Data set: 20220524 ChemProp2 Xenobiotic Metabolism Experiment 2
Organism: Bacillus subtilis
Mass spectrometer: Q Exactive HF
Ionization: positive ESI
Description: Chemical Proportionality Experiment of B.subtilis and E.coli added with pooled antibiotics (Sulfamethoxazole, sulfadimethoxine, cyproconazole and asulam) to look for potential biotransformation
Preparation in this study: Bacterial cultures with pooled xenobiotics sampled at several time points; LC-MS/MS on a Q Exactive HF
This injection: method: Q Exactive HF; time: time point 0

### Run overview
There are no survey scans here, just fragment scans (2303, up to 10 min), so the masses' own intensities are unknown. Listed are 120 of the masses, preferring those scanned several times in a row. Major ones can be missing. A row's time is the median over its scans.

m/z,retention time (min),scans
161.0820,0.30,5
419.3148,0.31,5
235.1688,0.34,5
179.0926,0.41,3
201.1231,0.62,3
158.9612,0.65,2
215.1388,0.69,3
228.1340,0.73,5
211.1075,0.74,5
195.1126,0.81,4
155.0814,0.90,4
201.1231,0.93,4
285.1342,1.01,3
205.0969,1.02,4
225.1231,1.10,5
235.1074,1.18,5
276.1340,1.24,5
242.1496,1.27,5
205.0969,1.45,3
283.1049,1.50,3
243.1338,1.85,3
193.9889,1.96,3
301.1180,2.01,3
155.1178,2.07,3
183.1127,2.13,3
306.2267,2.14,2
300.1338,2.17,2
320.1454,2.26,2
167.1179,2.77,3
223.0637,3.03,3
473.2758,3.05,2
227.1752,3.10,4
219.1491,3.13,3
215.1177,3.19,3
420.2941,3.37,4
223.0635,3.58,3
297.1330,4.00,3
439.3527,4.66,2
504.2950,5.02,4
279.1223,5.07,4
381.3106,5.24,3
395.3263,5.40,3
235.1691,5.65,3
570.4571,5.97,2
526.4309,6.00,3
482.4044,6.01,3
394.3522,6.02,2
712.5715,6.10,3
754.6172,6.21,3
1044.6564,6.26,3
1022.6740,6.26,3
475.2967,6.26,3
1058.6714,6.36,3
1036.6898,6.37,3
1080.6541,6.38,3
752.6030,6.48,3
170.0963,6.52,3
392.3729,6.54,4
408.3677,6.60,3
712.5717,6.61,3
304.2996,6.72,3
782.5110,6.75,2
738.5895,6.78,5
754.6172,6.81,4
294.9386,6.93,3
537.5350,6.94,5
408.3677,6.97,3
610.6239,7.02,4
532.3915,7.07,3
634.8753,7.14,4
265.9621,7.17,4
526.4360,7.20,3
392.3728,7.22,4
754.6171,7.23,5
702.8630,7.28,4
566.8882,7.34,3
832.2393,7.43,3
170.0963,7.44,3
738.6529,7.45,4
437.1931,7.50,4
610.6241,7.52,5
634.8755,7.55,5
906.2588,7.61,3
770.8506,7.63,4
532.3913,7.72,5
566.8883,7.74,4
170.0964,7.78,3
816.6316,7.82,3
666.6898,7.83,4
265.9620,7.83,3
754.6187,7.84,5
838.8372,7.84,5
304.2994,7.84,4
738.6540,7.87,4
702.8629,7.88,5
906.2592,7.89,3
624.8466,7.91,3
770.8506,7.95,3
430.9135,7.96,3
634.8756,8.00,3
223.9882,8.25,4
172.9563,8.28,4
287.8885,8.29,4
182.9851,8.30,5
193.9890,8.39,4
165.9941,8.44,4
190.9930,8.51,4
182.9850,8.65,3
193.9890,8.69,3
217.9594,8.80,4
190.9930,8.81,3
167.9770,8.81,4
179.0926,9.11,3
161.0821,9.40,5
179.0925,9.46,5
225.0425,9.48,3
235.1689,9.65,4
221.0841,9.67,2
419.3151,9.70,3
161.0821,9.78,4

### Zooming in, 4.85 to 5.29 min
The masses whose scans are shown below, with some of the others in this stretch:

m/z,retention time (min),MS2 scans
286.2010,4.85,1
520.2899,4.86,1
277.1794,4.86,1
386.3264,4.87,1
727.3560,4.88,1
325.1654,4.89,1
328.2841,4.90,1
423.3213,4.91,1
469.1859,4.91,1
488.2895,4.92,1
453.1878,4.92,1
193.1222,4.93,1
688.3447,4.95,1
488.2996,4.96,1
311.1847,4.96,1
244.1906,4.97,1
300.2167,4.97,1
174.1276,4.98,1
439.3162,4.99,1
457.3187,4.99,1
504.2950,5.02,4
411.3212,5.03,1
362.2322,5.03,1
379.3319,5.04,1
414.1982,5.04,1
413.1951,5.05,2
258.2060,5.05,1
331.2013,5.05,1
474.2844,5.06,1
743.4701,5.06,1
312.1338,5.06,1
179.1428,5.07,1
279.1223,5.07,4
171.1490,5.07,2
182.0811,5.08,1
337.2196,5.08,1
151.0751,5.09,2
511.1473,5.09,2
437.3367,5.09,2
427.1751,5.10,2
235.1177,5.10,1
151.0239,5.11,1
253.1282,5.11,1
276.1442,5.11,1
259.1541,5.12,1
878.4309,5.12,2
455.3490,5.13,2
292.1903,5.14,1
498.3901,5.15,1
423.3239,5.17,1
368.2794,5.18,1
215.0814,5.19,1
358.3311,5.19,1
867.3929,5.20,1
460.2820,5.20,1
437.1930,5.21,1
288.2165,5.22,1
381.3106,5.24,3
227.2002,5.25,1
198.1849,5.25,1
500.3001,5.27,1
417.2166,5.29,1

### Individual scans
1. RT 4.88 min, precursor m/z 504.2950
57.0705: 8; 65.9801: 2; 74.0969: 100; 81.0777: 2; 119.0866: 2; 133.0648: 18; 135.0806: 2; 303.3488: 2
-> Tentative formulas, best first: C28H42NO7+ 0.71. If C28H42NO7+: fragment formulas: 133.0648 C9H9O+, 57.0705 C4H9+.

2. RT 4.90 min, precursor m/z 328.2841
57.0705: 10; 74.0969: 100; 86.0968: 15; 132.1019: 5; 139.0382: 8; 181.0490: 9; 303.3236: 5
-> Likely formula C19H37NO3 ([M+H]+, ion C19H38NO3+).
Annotated peaks:
132.1019 C6H14NO2+
86.0968 C5H12N+
74.0969 C4H12N+
57.0705 C4H9+

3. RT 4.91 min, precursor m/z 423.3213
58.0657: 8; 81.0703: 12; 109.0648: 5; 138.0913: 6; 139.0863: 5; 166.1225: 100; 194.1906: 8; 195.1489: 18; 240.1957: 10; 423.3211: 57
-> Composition C24H43N2O4+; not identified further.
Annotated peaks:
423.3211 precursor
240.1957 C14H26NO2+
195.1489 C11H19N2O+
194.1906 C13H24N+
166.1225 C10H16NO+
139.0863 C7H11N2O+
138.0913 C8H12NO+
109.0648 C7H9O+
81.0703 C6H9+
58.0657 C3H8N+

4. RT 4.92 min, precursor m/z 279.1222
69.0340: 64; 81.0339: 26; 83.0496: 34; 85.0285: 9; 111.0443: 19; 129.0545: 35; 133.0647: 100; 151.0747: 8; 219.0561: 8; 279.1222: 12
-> Composition C15H19O5+; not identified further.
Annotated peaks:
279.1222 precursor
151.0747 C9H11O2+
133.0647 C9H9O+
129.0545 C6H9O3+
111.0443 C6H7O2+
85.0285 C4H5O2+
83.0496 C5H7O+
81.0339 C5H5O+
69.0340 C4H5O+

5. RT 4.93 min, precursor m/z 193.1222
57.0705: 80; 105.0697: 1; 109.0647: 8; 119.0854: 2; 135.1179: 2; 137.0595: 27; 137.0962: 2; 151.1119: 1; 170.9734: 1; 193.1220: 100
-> Likely formula C12H16O2 ([M+H]+, ion C12H17O2+). Class: Benzene and substituted derivatives.
Structure candidates for C12H16O2 [M+H]+, most likely first:
0.10 3-tert-butyl-4-methoxybenzaldehyde, COc1ccc(C=O)cc1C(C)(C)C
0.05 5-tert-butyl-2-methoxybenzaldehyde, COc1ccc(C(C)(C)C)cc1C=O
0.85 other
Annotated peaks:
193.1220 precursor
137.0595 C8H9O2+ (loss of C4H8)
109.0647 C7H9O+ (loss of C5H8O)
57.0705 C4H9+

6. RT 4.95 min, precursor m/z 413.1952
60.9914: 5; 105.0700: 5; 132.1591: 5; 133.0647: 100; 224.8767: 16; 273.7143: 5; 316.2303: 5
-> Tentative formulas, best first: C24H29O6+ 0.58. If C24H29O6+: assigned product ions: 133.0647 C9H9O+, 105.0700 C8H9+, 60.9914 CHO3+.

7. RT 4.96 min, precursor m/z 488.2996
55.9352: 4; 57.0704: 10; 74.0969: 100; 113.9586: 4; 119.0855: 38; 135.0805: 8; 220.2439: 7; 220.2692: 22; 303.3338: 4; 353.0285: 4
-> By mass alone: 135.0805 C9H11O+, 119.0855 C9H11+, 74.0969 C4H12N+. Tentative formulas, best first: C28H42NO6+ 0.42.

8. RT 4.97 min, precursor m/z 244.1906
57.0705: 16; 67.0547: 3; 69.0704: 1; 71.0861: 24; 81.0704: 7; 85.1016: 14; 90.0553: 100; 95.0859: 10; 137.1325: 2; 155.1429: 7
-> Likely formula C13H25NO3 ([M+H]+, ion C13H26NO3+).
Structure candidates for C13H25NO3 [M+H]+, most likely first:
0.24 Ala-C10:0, CCCCCCCCCC(=O)NC(C)C(=O)O
0.76 other
Annotated peaks:
155.1429 C10H19O+ (loss of C3H7NO2)
95.0859 C7H11+
90.0553 C3H8NO2+
85.1016 C6H13+
81.0704 C6H9+
71.0861 C5H11+
57.0705 C4H9+

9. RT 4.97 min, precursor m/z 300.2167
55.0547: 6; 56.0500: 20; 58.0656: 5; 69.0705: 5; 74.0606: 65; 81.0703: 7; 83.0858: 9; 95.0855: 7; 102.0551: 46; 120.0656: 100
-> Likely formula C16H29NO4 ([M+H]+, ion C16H30NO4+).
Annotated peaks:
120.0656 C4H10NO3+
102.0551 C4H8NO2+
95.0855 C7H11+
83.0858 C6H11+
81.0703 C6H9+
74.0606 C3H8NO+
69.0705 C5H9+
58.0656 C3H8N+
56.0500 C3H6N+
55.0547 C4H7+

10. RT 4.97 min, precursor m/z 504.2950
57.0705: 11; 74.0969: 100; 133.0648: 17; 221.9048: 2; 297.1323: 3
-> By mass alone: 74.0969 C4H12N+. Tentative formulas, best first: C28H42NO7+ 0.36.

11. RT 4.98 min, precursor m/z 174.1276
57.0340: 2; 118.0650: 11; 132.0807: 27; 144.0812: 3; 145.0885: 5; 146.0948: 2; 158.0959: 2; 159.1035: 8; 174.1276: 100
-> Likely 2,2,4-Trimethyl-1,2-dihydroquinoline, CC1=CC(C)(C)Nc2ccccc21 (C12H15N, [M+H]+). Class: Quinolines and derivatives.
Structure candidates for C12H15N [M+H]+, most likely first:
0.86 2,2,4-Trimethyl-1,2-dihydroquinoline, CC1=CC(C)(C)Nc2ccccc21
0.14 other
Annotated peaks:
174.1276 precursor
159.1035 C11H13N+•
158.0959 C11H12N+ (loss of CH4)
145.0885 C10H11N+•
144.0812 C10H10N+ (loss of C2H6)
132.0807 C9H10N+ (loss of C3H6)
118.0650 C8H8N+ (loss of C4H8)

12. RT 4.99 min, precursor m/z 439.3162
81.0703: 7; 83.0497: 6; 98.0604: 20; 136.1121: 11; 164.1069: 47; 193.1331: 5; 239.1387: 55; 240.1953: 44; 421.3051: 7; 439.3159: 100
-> Composition C24H43N2O5+; not identified further.
Annotated peaks:
439.3159 precursor
240.1953 C14H26NO2+
239.1387 C12H19N2O3+
193.1331 C11H17N2O+
164.1069 C10H14NO+
136.1121 C9H14N+
98.0604 C5H8NO+
83.0497 C5H7O+
81.0703 C6H9+

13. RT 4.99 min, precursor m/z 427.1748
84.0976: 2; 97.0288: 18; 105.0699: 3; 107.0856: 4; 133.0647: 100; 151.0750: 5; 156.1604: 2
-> Formula C24H26O7 ([M+H]+), rings plus double bonds: 12. No structure assigned.
Annotated peaks:
151.0750 C9H11O2+
133.0647 C9H9O+
97.0288 C5H5O2+

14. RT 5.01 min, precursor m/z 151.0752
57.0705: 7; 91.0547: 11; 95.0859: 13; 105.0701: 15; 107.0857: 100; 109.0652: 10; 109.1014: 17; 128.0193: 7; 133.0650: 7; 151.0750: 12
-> Likely formula C9H10O2 ([M+H]+, ion C9H11O2+). Class: Benzene and substituted derivatives.
Structure candidates for C9H10O2 [M+H]+, most likely first:
0.13 3,4-Dimethylbenzoic acid, Cc1ccc(C(=O)O)cc1C
0.09 Hydrocinnamic acid, O=C(O)CCc1ccccc1
0.08 3,5-dimethylbenzoic acid, Cc1cc(C)cc(C(=O)O)c1
0.07 2,3-dimethylbenzoic acid, Cc1cccc(C(=O)O)c1C
0.05 2,4-dimethylbenzoic acid, Cc1ccc(C(=O)O)c(C)c1
0.58 other
Annotated peaks:
151.0750 precursor
133.0650 C9H9O+ (loss of H2O)
109.0652 C7H9O+ (loss of C2H2O)
107.0857 C8H11+ (loss of CO2)
105.0701 C8H9+ (loss of CH2O2)
95.0859 C7H11+ (loss of C2O2)
91.0547 C7H7+ (loss of C2H4O2)

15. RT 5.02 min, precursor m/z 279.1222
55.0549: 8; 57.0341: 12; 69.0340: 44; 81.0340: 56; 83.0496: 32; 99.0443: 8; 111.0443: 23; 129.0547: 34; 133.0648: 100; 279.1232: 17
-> Composition C15H19O5+; not identified further.
Annotated peaks:
279.1232 precursor
133.0648 C9H9O+
129.0547 C6H9O3+
111.0443 C6H7O2+
99.0443 C5H7O2+
83.0496 C5H7O+
81.0340 C5H5O+
69.0340 C4H5O+
57.0341 C3H5O+
55.0549 C4H7+

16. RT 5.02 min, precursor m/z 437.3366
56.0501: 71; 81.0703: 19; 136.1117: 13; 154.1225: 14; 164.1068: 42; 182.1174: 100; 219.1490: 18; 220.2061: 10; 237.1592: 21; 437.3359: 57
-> Tentative composition C25H45N2O4+.
Annotated peaks:
437.3359 precursor
237.1592 C13H21N2O2+
220.2061 C15H26N+
219.1490 C13H19N2O+
182.1174 C10H16NO2+
164.1068 C10H14NO+
154.1225 C9H16NO+
136.1117 C9H14N+
81.0703 C6H9+
56.0501 C3H6N+

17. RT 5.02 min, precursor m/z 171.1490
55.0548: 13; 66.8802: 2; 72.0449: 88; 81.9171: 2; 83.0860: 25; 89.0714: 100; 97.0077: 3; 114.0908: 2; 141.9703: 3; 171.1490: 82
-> Likely formula C9H18N2O ([M+H]+, ion C9H19N2O+).
Structure candidates for C9H18N2O [M+H]+, most likely first:
0.28 3-Cyclohexyl-1,1-dimethylurea, CN(C)C(=O)NC1CCCCC1
0.72 other
Annotated peaks:
171.1490 precursor
89.0714 C3H9N2O+ (loss of C6H10)
83.0860 C6H11+ (loss of C3H8N2O)
72.0449 C3H6NO+ (loss of C6H13N)
55.0548 C4H7+

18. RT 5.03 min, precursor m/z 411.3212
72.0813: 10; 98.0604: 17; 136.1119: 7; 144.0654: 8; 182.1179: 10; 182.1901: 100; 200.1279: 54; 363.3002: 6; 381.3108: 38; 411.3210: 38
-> Composition C23H43N2O4+; not identified further.
Annotated peaks:
411.3210 precursor
381.3108 C22H41N2O3+ (loss of CH2O)
363.3002 C22H39N2O2+ (loss of CH4O2)
200.1279 C10H18NO3+
182.1901 C12H24N+
182.1179 C10H16NO2+
144.0654 C6H10NO3+
136.1119 C9H14N+
98.0604 C5H8NO+
72.0813 C4H10N+

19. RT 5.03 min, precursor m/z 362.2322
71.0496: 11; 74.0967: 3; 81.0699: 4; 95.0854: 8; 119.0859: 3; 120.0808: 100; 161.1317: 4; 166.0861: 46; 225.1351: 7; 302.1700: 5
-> Likely formula C21H31NO4 ([M+H]+, ion C21H32NO4+). Class: Carboxylic acids and derivatives.
Annotated peaks:
166.0861 C9H12NO2+
120.0808 C8H10N+
95.0854 C7H11+
71.0496 C4H7O+

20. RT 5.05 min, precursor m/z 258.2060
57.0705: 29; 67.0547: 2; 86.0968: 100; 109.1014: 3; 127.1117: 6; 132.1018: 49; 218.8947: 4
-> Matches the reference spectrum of Leu-C8:0. Formula C14H27NO3, ion [M+H]+, structure CCCCCCCC(=O)NC(CC(C)C)C(=O)O. Regioisomers cannot be ruled out by MS2.
Annotated peaks:
132.1018 C6H14NO2+
127.1117 C8H15O+
109.1014 C8H13+
86.0968 C5H12N+
67.0547 C5H7+
57.0705 C4H9+

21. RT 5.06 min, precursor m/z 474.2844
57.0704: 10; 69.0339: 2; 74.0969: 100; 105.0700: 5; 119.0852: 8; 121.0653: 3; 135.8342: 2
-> Tentative formulas, best first: C27H40NO6+ 0.83. If C27H40NO6+: assigned product ions: 119.0852 C9H11+, 105.0700 C8H9+, 74.0969 C4H12N+, 57.0704 C4H9+.

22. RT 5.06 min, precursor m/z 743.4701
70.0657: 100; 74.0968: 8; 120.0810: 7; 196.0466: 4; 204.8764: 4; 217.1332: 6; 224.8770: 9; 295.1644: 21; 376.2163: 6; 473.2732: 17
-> By mass alone: 120.0810 C8H10N+, 74.0968 C4H12N+.

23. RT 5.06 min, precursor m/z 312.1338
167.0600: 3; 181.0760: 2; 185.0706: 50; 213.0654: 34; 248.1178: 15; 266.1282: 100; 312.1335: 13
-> Likely formula C17H17N3O3 ([M+H]+, ion C17H18N3O3+).
Structure candidates for C17H17N3O3 [M+H]+, most likely first:
0.31 CC(C)C(NC(=O)c1cc2c(cn1)[nH]c1ccccc12)C(=O)O
0.09 CC(C)C(NC(=O)c1nccc2c1[nH]c1ccccc12)C(=O)O (in silico)
0.60 other
Annotated peaks:
312.1335 precursor
266.1282 C16H16N3O+ (loss of CH2O2)
248.1178 C16H14N3+ (loss of CH2O2 + H2O)
213.0654 C12H9N2O2+ (loss of C5H9NO)
185.0706 C11H9N2O+

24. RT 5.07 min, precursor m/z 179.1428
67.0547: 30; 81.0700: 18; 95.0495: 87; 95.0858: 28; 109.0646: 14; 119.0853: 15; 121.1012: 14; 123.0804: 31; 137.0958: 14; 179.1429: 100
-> Composition C12H19O+; not identified further.
Annotated peaks:
179.1429 precursor
137.0958 C9H13O+ (loss of C3H6)
123.0804 C8H11O+ (loss of C4H8)
121.1012 C9H13+ (loss of C3H6O)
119.0853 C9H11+ (loss of C3H8O)
109.0646 C7H9O+ (loss of C5H10)
95.0858 C7H11+ (loss of C5H8O)
95.0495 C6H7O+ (loss of C6H12)
81.0700 C6H9+ (loss of C6H10O)
67.0547 C5H7+

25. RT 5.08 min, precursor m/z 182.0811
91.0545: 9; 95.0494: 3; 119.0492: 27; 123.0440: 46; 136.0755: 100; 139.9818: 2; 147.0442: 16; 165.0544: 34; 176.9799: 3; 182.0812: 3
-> Neutral formula C9H11NO3 ([M+H]+); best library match Tyrosine, SMILES NC(Cc1ccc(O)cc1)C(=O)O.
Annotated peaks:
182.0812 precursor
165.0544 C9H9O3+ (loss of NH3)
147.0442 C9H7O2+ (loss of H2O + NH3)
136.0755 C8H10NO+ (loss of CH2O2)
123.0440 C7H7O2+ (loss of C2H5NO)
119.0492 C8H7O+ (loss of CH5NO2)
95.0494 C6H7O+ (loss of C3H5NO2)
91.0545 C7H7+ (loss of C2H5NO3)

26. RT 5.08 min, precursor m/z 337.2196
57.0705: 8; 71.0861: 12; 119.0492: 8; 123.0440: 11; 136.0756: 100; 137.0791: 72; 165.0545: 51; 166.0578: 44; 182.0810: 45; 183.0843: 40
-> Likely C10:0 N-Acyl Tyrosine, CCCCCCCCCC(=O)NC(Cc1ccc(O)cc1)C(=O)O (C19H29NO4, [M+H]+). Class: Carboxylic acids and derivatives. What was isolated is the M+1 isotope of that ion.

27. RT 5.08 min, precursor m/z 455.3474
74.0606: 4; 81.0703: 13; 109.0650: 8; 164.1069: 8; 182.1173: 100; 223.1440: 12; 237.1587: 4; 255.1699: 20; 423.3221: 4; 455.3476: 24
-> Composition C25H47N2O5+; not identified further.
Annotated peaks:
455.3476 precursor
423.3221 C24H43N2O4+ (loss of CH4O)
255.1699 C13H23N2O3+
223.1440 C12H19N2O2+
182.1173 C10H16NO2+
164.1069 C10H14NO+
109.0650 C7H9O+
81.0703 C6H9+

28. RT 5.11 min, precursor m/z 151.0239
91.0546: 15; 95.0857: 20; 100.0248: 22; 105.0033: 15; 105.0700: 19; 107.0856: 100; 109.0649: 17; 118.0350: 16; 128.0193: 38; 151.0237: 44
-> No annotation.

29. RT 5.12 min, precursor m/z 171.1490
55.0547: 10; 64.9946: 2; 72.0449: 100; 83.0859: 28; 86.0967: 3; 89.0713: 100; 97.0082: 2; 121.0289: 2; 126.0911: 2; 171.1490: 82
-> Likely formula C9H18N2O ([M+H]+, ion C9H19N2O+).
Structure candidates for C9H18N2O [M+H]+, most likely first:
0.28 3-Cyclohexyl-1,1-dimethylurea, CN(C)C(=O)NC1CCCCC1
0.72 other
Annotated peaks:
171.1490 precursor
89.0713 C3H9N2O+ (loss of C6H10)
83.0859 C6H11+ (loss of C3H8N2O)
72.0449 C3H6NO+ (loss of C6H13N)
55.0547 C4H7+

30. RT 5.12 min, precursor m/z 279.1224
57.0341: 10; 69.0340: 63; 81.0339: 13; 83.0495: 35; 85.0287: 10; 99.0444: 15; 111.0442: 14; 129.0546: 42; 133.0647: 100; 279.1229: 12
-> Composition C15H19O5+; not identified further.
Annotated peaks:
279.1229 precursor
133.0647 C9H9O+
129.0546 C6H9O3+
111.0442 C6H7O2+
99.0444 C5H7O2+
85.0287 C4H5O2+
83.0495 C5H7O+
81.0339 C5H5O+
69.0340 C4H5O+
57.0341 C3H5O+

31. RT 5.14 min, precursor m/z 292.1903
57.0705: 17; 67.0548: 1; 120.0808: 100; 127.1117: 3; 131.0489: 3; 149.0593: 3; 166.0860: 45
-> C17H25NO3, seen as [M+H]+. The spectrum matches Phe-C8:0, CCCCCCCC(=O)NC(Cc1ccccc1)C(=O)O (MSI level 2).
Annotated peaks:
166.0860 C9H12NO2+ (*NC(Cc1ccccc1)C(=O)O)
149.0593 C9H9O2+ (*C(Cc1ccccc1)C(=O)O)
131.0489 C9H7O+
127.1117 C8H15O+ (*C(=O)CCCCCCC)
120.0808 C8H10N+ phenylalanine immonium
67.0548 C5H7+
57.0705 C4H9+ (*CCCC)

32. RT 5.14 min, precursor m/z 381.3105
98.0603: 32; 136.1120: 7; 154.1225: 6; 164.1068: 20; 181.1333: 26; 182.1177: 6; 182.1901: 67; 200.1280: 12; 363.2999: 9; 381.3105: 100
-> Likely formula C22H40N2O3 ([M+H]+, ion C22H41N2O3+).
Structure candidates for C22H40N2O3 [M+H]+, most likely first:
0.29 CC1(C)CC2(CC(C)(C)N1O)OC1(CCCCCCCCCCC1)NC2=O
0.04 CC1(C)CC2(CC(C)(CO)N1)OC1(CCCCCCCCCCC1)NC2=O (in silico)
0.67 other
Annotated peaks:
381.3105 precursor
363.2999 C22H39N2O2+ (loss of H2O)
200.1280 C10H18NO3+
182.1901 C12H24N+
182.1177 C10H16NO2+
181.1333 C10H17N2O+
164.1068 C10H14NO+
154.1225 C9H16NO+
136.1120 C9H14N+
98.0603 C5H8NO+

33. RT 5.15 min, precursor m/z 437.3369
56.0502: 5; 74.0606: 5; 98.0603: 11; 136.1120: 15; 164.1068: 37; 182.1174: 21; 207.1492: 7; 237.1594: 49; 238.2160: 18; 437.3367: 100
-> Likely formula C25H44N2O4 ([M+H]+, ion C25H45N2O4+).
Annotated peaks:
437.3367 precursor
238.2160 C15H28NO+
237.1594 C13H21N2O2+
207.1492 C12H19N2O+
182.1174 C10H16NO2+
164.1068 C10H14NO+
136.1120 C9H14N+
98.0603 C5H8NO+
74.0606 C3H8NO+
56.0502 C3H6N+

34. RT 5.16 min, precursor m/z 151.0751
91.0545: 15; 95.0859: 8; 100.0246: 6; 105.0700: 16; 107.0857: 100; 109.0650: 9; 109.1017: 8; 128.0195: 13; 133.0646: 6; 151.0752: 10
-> Likely formula C9H10O2 ([M+H]+, ion C9H11O2+).
Structure candidates for C9H10O2 [M+H]+, most likely first:
0.13 3,4-Dimethylbenzoic acid, Cc1ccc(C(=O)O)cc1C
0.09 Hydrocinnamic acid, O=C(O)CCc1ccccc1
0.08 3,5-dimethylbenzoic acid, Cc1cc(C)cc(C(=O)O)c1
0.07 2,3-dimethylbenzoic acid, Cc1cccc(C(=O)O)c1C
0.05 2,4-dimethylbenzoic acid, Cc1ccc(C(=O)O)c(C)c1
0.58 other
Annotated peaks:
151.0752 precursor
133.0646 C9H9O+ (loss of H2O)
109.0650 C7H9O+ (loss of C2H2O)
107.0857 C8H11+ (loss of CO2)
105.0700 C8H9+ (loss of CH2O2)
95.0859 C7H11+ (loss of C2O2)
91.0545 C7H7+ (loss of C2H4O2)

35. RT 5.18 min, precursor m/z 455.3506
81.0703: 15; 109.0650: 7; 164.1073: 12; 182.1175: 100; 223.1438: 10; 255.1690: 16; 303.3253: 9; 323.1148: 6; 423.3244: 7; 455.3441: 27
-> By mass alone: 164.1073 C10H14NO+, 109.0650 C7H9O+, 81.0703 C6H9+.

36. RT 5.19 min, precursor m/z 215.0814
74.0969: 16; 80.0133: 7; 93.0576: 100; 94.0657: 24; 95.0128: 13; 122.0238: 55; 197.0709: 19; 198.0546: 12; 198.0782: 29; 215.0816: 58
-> Likely formula C12H10N2O2 ([M+H]+, ion C12H11N2O2+).
Structure candidates for C12H10N2O2 [M+H]+, most likely first:
0.18 4-phenyldiazenylbenzene-1,3-diol, Oc1ccc(N=Nc2ccccc2)c(O)c1
0.17 2-phenyldiazenylbenzene-1,3-diol, Oc1cccc(O)c1N=Nc1ccccc1
0.06 5-(phenylhydrazinylidene)cyclohex-3-ene-1,2-dione, O=C1C=CC(=NNc2ccccc2)CC1=O
0.59 other
Annotated peaks:
215.0816 precursor
198.0782 C12H10N2O+•
198.0546 C12H8NO2+ (loss of NH3)
197.0709 C12H9N2O+ (loss of H2O)
122.0238 C6H4NO2+ (loss of C6H7N)
95.0128 C5H3O2+
94.0657 C6H8N+
93.0576 C6H7N+•
80.0133 C4H2NO+

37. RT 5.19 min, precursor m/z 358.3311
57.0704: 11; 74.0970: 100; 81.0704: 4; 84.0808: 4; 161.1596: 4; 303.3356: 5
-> Composition C21H44NO3+; not identified further.
Structure candidates for C21H43NO3 [M+H]+, most likely first:
0.16 16-hydroxyhexadecyl N-butylcarbamate, CCCCNC(=O)OCCCCCCCCCCCCCCCCO
0.84 other
Annotated peaks:
84.0808 C5H10N+
81.0704 C6H9+
74.0970 C4H12N+
57.0704 C4H9+

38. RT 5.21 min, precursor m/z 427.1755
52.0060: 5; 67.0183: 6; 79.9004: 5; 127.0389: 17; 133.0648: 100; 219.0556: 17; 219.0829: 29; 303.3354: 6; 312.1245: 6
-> By mass alone: 127.0389 C6H7O3+, 67.0183 C4H3O+.

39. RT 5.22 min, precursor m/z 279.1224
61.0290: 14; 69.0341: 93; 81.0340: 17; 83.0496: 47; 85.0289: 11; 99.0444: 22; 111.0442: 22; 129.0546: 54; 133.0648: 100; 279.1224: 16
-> Composition C15H19O5+; not identified further.
Annotated peaks:
279.1224 precursor
133.0648 C9H9O+
129.0546 C6H9O3+
111.0442 C6H7O2+
99.0444 C5H7O2+
85.0289 C4H5O2+
83.0496 C5H7O+
81.0340 C5H5O+
69.0341 C4H5O+
61.0290 C2H5O2+

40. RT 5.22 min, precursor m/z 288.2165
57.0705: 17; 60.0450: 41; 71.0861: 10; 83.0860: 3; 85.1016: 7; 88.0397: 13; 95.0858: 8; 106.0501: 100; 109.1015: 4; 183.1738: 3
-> C15H29NO4, [M+H]+, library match (level 2). SMILES CCCCCCCCCCCC(=O)NC(CO)C(=O)O Chain isomers are possible.
Annotated peaks:
109.1015 C8H13+
106.0501 C3H8NO3+
95.0858 C7H11+
88.0397 C3H6NO2+
85.1016 C6H13+
83.0860 C6H11+
71.0861 C5H11+
60.0450 C2H6NO+
57.0705 C4H9+

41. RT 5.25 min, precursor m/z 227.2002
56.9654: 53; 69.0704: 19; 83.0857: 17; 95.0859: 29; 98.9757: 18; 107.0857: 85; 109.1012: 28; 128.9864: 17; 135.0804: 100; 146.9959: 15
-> Composition C14H27O2+; not identified further. This scan alone may not settle the call. Much of the strong signal is not assigned to this ion.

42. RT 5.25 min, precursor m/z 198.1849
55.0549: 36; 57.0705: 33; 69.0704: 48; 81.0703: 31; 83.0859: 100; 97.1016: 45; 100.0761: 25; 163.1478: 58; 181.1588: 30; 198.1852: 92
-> Composition C12H24NO+; not identified further.
Structure candidates for C12H25NO2 [M+H-H2O]+, most likely first:
0.07 3-hydroxydodecanamide, CCCCCCCCCC(O)CC(N)=O
0.03 CCCCCCC(O)CCCCC(N)=O (in silico)
0.90 other
Annotated peaks:
198.1852 precursor
181.1588 C12H21O+ (loss of NH3)
163.1478 C12H19+ (loss of H2O + NH3)
100.0761 C5H10NO+ (loss of C7H14)
97.1016 C7H13+
83.0859 C6H11+
81.0703 C6H9+
69.0704 C5H9+
57.0705 C4H9+
55.0549 C4H7+

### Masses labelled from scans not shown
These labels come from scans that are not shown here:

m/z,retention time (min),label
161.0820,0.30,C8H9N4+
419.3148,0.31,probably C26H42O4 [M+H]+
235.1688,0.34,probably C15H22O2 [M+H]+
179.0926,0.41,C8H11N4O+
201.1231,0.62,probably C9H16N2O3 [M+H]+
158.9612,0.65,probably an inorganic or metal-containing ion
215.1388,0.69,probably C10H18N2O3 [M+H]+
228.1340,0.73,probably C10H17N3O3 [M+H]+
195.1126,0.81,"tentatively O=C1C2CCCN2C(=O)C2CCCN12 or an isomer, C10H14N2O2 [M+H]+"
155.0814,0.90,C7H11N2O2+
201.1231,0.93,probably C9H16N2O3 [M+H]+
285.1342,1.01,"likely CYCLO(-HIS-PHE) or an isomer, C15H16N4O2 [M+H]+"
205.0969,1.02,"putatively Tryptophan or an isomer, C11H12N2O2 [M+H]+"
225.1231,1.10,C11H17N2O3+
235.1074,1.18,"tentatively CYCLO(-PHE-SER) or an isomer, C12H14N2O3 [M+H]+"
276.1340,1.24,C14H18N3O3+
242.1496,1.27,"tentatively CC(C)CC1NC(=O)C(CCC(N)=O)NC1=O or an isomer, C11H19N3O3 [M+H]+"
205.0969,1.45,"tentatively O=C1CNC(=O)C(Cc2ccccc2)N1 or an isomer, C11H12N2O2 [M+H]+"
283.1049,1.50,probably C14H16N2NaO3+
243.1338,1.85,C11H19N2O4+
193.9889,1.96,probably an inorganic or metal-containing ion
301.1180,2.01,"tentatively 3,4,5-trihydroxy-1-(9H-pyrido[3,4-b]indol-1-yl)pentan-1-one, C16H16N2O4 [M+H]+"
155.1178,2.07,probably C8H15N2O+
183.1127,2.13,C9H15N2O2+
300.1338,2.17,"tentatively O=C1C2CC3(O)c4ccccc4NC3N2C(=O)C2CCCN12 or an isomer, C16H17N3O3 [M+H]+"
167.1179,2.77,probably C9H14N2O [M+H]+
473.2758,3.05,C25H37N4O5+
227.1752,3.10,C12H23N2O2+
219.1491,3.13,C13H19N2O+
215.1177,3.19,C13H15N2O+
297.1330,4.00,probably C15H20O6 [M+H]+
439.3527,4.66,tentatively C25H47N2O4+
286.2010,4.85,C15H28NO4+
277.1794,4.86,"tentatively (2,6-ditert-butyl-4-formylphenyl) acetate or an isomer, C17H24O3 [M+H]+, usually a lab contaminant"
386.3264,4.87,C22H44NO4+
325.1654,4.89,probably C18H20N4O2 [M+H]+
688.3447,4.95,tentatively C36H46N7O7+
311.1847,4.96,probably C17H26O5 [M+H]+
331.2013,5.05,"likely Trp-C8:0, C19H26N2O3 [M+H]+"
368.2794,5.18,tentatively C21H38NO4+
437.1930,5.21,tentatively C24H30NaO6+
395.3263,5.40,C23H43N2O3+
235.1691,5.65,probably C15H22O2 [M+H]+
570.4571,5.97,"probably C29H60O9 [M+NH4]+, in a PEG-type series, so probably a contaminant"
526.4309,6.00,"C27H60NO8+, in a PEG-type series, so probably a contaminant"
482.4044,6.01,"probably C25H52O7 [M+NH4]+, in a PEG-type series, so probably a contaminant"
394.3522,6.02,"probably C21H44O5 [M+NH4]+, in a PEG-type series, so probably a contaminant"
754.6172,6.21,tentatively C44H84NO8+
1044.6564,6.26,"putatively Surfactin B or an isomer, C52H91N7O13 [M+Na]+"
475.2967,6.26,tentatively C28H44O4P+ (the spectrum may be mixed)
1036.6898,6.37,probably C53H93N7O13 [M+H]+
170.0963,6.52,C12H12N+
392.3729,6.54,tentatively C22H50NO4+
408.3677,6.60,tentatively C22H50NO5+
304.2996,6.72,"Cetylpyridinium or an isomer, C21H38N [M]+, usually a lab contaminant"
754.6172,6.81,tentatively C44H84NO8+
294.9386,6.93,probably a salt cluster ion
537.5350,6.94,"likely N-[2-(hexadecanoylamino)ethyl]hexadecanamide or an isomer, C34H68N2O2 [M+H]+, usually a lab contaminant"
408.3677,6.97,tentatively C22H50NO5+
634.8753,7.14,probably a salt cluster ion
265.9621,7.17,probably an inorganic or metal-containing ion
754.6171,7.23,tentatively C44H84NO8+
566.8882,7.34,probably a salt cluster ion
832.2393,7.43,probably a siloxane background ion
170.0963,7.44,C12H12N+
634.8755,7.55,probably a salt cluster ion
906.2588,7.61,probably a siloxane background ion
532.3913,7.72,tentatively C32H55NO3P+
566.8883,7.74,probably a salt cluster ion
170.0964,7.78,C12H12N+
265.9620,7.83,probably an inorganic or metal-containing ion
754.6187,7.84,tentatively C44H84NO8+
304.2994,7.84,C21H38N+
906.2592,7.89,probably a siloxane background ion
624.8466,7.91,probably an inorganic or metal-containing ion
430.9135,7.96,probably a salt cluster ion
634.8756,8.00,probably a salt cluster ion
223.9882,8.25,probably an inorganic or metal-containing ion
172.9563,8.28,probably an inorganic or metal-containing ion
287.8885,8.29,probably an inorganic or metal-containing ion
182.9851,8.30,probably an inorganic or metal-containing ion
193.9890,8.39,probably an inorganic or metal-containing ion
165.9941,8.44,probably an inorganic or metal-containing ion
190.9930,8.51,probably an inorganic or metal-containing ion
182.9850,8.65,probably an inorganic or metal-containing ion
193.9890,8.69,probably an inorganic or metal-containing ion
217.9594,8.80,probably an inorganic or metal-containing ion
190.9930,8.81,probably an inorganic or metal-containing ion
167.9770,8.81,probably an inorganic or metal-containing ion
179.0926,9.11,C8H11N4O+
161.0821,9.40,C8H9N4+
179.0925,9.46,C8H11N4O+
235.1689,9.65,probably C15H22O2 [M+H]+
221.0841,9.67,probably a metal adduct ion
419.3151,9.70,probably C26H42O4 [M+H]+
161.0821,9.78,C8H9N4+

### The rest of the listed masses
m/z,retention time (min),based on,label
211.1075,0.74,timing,probably [M+H-NH3]+ of the molecule that gives 228.1340 (C10H17N3O3)
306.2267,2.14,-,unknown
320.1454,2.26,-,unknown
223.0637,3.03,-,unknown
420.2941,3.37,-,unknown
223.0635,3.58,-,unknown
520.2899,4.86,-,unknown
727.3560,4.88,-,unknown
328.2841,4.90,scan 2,probably C19H37NO3 [M+H]+
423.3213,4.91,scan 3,C24H43N2O4+
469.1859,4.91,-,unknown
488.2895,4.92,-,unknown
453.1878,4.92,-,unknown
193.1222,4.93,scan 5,probably C12H16O2 [M+H]+
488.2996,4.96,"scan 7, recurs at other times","unknown (perhaps background, or a peak's tail)"
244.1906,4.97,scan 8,probably C13H25NO3 [M+H]+
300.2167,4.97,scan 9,probably C16H29NO4 [M+H]+
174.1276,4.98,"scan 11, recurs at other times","likely 2,2,4-Trimethyl-1,2-dihydroquinoline, C12H15N [M+H]+, usually a lab contaminant (perhaps background, or a peak's tail)"
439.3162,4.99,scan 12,C24H43N2O5+
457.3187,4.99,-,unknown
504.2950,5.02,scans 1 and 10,unknown
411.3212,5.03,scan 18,C23H43N2O4+
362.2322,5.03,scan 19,probably C21H31NO4 [M+H]+
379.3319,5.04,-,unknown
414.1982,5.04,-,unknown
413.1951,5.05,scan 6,unknown
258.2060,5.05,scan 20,"putatively Leu-C8:0 or an isomer, C14H27NO3 [M+H]+"
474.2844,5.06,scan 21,unknown
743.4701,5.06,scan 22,unknown
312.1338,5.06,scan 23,probably C17H17N3O3 [M+H]+
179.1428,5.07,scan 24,C12H19O+
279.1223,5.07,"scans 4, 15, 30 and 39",C15H19O5+
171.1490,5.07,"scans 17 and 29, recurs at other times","probably C9H18N2O [M+H]+ (perhaps background, or a peak's tail)"
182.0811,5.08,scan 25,"putatively Tyrosine, C9H11NO3 [M+H]+"
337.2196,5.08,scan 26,perhaps an isotope peak of C19H30NO4+
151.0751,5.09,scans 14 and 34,probably C9H10O2 [M+H]+
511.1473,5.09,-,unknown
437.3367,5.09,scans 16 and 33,probably C25H44N2O4 [M+H]+
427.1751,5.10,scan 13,probably C24H26O7 [M+H]+
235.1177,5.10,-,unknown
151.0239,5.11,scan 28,unknown
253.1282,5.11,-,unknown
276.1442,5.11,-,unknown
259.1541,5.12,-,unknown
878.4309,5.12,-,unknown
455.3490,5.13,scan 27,C25H47N2O5+
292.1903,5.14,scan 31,"putatively Phe-C8:0, C17H25NO3 [M+H]+"
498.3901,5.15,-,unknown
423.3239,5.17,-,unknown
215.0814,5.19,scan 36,probably C12H10N2O2 [M+H]+
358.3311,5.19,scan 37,C21H44NO3+
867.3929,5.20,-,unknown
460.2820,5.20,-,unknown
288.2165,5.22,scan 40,"putatively CCCCCCCCCCCC(=O)NC(CO)C(=O)O or an isomer, C15H29NO4 [M+H]+"
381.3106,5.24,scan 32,probably C22H40N2O3 [M+H]+
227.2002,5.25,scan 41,probably C14H27O2+ (the spectrum may be mixed)
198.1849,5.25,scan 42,C12H24NO+
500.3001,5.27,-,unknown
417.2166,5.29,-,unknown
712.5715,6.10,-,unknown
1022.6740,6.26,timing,probably [M+H]+ of the molecule that gives 1044.6564 (putatively Surfactin B or an isomer)
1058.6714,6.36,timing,probably [M+Na]+ of the molecule that gives 1036.6898 (C53H93N7O13)
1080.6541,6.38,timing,probably [M+2Na-H]+ of the molecule that gives 1036.6898 (C53H93N7O13)
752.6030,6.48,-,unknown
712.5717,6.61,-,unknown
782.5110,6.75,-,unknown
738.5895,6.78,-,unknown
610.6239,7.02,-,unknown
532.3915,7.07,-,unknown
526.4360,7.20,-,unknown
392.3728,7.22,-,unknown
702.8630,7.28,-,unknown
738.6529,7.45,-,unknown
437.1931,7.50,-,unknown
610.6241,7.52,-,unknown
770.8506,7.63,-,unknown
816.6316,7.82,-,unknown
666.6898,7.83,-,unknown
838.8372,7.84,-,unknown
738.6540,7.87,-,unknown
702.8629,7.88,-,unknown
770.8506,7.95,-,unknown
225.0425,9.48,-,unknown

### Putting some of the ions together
- At 0.73 min, 2 masses probably come from one molecule, C10H17N3O3: 228.1340 [M+H]+ and 211.1075 [M+H-NH3]+.
- At 6.26 min, 2 masses probably come from one molecule, putatively Surfactin B or an isomer (C52H91N7O13): 1044.6564 [M+Na]+ and 1022.6740 [M+H]+.
- At 6.37 min, 3 masses probably come from one molecule, C53H93N7O13: 1036.6898 [M+H]+, 1058.6714 [M+Na]+ and 1080.6541 [M+2Na-H]+.